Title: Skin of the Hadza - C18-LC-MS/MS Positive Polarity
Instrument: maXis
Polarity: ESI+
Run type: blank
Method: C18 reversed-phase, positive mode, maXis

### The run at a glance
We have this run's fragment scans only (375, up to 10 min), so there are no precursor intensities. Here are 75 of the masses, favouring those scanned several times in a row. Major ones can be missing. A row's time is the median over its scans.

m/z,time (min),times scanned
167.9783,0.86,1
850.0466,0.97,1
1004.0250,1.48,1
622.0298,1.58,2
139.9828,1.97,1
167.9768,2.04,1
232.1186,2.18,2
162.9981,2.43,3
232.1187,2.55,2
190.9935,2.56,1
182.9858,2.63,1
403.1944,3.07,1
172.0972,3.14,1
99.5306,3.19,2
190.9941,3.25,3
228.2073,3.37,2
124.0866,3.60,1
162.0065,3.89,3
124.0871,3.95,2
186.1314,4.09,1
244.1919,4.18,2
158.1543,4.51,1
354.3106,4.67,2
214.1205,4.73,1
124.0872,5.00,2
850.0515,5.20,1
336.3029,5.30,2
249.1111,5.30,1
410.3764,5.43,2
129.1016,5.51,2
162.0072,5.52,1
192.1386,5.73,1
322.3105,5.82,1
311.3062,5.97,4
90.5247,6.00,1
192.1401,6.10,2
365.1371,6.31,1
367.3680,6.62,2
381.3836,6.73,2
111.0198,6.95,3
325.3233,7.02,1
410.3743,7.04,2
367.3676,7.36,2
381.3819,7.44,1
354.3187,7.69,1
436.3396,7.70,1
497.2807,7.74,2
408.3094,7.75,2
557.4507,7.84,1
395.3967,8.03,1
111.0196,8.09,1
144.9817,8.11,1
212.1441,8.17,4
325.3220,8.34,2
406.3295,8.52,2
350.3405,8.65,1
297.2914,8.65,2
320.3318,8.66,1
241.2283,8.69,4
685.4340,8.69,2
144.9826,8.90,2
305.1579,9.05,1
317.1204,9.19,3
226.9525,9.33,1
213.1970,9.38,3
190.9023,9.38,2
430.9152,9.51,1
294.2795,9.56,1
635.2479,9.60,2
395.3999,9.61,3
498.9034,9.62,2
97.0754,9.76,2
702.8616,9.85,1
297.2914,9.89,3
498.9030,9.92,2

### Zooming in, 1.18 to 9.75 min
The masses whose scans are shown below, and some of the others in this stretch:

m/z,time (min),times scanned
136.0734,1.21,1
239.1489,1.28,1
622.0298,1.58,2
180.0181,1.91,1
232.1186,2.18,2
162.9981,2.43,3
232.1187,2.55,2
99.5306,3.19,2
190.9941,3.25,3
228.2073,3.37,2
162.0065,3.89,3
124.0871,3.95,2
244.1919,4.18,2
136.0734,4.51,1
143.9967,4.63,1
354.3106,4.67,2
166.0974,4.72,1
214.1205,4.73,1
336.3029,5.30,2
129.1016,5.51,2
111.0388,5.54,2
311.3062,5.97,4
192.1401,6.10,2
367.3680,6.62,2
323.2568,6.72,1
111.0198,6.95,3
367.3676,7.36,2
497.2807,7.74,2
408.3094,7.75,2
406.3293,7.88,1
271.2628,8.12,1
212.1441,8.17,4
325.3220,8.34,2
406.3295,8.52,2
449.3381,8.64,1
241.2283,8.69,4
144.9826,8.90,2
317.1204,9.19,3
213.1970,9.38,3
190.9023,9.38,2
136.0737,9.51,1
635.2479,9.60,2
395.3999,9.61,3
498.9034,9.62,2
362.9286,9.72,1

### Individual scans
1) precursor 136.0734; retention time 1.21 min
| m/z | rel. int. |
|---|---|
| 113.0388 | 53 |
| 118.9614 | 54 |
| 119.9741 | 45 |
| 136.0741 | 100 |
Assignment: Best ion formula, uncertain: C6H11NNaO+. Another ion of the same compound would help confirm this.

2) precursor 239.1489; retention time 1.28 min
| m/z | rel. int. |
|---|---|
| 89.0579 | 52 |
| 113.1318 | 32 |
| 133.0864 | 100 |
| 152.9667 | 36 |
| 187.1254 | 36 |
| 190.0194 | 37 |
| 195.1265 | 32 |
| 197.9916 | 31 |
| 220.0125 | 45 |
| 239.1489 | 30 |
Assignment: Tentatively pentaethylene glycol, OCCOCCOCCOCCOCCO (C10H22O6, [M+H]+). Some main peaks are unassigned, so the spectrum may be mixed.

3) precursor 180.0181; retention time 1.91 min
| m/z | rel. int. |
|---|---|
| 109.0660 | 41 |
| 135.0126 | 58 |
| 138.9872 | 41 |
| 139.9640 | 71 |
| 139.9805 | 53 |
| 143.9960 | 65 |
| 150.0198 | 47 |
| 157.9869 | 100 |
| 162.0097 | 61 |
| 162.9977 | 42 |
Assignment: Mass differences fit 2 H2O to 143.9960.

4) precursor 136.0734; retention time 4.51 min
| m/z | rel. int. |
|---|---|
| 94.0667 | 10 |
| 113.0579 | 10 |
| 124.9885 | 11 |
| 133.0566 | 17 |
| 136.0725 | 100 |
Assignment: Best ion formula, uncertain: C6H11NNaO+. A better scan would help confirm this.

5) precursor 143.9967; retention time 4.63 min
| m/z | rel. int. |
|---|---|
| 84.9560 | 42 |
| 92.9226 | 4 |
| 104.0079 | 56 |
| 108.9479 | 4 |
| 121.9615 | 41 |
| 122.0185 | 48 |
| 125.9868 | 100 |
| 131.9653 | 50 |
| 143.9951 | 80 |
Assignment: Reads as inorganic or metal-containing ion. A better scan would help confirm this.

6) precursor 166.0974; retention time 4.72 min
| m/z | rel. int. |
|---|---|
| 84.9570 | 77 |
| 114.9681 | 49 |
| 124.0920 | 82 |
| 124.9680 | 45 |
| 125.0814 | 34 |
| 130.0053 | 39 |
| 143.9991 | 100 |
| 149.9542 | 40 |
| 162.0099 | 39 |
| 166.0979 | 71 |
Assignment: Best ion formula, uncertain: C8H12N3O+. A better scan would help confirm this. Some main peaks are unassigned, so the spectrum may be mixed.

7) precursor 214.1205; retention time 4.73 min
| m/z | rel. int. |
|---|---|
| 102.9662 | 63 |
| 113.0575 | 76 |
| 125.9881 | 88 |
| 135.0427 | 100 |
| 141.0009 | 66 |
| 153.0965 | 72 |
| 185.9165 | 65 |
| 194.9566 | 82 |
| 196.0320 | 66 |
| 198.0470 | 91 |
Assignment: Best ion formula, uncertain: C12H17NNaO+. Another ion of the same compound would help confirm this. Some main peaks are unassigned, so the spectrum may be mixed.

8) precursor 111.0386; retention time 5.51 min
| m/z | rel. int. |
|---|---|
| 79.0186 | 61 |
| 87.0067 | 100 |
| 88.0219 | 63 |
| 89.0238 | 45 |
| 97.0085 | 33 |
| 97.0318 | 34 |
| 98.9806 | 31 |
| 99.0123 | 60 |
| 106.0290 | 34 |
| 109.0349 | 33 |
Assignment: Unassigned.

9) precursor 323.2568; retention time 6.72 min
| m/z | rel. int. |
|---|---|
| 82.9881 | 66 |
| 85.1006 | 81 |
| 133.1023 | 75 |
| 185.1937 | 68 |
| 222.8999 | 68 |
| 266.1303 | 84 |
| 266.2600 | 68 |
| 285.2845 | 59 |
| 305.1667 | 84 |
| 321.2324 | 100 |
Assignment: No confident match or formula.

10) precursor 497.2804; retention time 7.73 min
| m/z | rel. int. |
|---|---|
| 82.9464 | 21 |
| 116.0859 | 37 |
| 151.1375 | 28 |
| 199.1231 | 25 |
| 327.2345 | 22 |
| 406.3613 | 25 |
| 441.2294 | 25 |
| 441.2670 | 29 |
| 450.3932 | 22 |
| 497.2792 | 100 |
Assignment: Best ion formula, uncertain: C28H43NaO4P+. Another ion of the same compound would help confirm this. Some main peaks are unassigned, so the spectrum may be mixed.

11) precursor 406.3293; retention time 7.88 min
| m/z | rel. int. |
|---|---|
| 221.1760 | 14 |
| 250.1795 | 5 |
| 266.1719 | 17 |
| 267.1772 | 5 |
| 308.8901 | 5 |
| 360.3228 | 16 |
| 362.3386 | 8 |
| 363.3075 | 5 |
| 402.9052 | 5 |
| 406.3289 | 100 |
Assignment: Best ion formula, uncertain: C25H44NO3+. A better scan would help confirm this.

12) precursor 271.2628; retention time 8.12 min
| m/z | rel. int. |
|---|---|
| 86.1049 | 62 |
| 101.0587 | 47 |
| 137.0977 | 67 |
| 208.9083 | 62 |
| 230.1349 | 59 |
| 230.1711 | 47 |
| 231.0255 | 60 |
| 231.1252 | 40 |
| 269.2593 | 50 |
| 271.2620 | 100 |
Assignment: Best ion formula, uncertain: C17H35O2+. A better scan would help confirm this. Some main peaks are unassigned, so the spectrum may be mixed.

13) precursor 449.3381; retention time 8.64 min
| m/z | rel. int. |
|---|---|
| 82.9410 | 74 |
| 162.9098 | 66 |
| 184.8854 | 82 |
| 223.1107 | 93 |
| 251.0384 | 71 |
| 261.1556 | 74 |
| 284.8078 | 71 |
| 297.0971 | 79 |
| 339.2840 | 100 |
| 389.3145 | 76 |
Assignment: Best ion formula, uncertain: C26H45N2O4+. Some main peaks are unassigned, so the spectrum may be mixed.

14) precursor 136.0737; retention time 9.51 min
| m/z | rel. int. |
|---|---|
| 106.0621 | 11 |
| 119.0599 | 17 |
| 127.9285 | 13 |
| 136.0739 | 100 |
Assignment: Best ion formula, uncertain: C6H11NNaO+. Another ion of the same compound would help confirm this.

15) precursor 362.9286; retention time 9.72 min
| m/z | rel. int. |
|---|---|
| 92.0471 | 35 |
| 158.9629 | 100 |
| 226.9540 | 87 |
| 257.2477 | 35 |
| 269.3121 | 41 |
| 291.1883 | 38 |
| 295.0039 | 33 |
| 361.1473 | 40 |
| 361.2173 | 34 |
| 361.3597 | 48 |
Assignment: Best ion formula, uncertain: C11H6Cl3N4O2S+. Some main peaks are unassigned, so the spectrum may be mixed.

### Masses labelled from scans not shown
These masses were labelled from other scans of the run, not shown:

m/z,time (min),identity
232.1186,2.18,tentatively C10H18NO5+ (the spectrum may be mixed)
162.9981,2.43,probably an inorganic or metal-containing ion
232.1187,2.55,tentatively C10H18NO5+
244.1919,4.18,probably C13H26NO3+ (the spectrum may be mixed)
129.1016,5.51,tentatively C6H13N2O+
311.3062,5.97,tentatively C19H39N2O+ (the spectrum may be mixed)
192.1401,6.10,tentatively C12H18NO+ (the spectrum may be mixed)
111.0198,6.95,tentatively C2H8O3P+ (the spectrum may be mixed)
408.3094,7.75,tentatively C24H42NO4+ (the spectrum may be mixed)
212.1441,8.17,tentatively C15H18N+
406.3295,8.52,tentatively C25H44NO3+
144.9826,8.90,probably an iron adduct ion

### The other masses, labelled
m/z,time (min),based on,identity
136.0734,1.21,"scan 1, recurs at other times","tentatively C6H11NNaO+ (perhaps background, or a peak's tail)"
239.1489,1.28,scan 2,"tentatively pentaethylene glycol, C10H22O6 [M+H]+ (the spectrum may be mixed), usually a lab contaminant"
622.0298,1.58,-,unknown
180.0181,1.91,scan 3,unknown
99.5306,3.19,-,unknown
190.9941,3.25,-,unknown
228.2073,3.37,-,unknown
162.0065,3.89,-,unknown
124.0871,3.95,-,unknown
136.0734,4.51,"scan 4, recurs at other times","tentatively C6H11NNaO+ (perhaps background, or a peak's tail)"
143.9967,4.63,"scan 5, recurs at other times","probably an inorganic or metal-containing ion (perhaps background, or a peak's tail)"
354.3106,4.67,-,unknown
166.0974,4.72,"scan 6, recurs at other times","tentatively C8H12N3O+ (the spectrum may be mixed) (perhaps background, or a peak's tail)"
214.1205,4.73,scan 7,tentatively C12H17NNaO+ (the spectrum may be mixed)
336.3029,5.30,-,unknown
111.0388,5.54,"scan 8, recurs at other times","unknown (perhaps background, or a peak's tail)"
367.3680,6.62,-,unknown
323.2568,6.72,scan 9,unknown
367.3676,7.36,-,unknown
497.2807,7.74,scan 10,tentatively C28H43NaO4P+ (the spectrum may be mixed)
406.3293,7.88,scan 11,tentatively C25H44NO3+
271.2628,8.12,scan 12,tentatively C17H35O2+ (the spectrum may be mixed)
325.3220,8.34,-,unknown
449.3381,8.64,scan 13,tentatively C26H45N2O4+ (the spectrum may be mixed)
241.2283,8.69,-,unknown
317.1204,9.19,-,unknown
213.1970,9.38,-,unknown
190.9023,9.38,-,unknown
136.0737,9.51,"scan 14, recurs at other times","tentatively C6H11NNaO+ (perhaps background, or a peak's tail)"
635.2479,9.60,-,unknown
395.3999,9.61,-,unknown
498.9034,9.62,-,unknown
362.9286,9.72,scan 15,tentatively C11H6Cl3N4O2S+ (the spectrum may be mixed)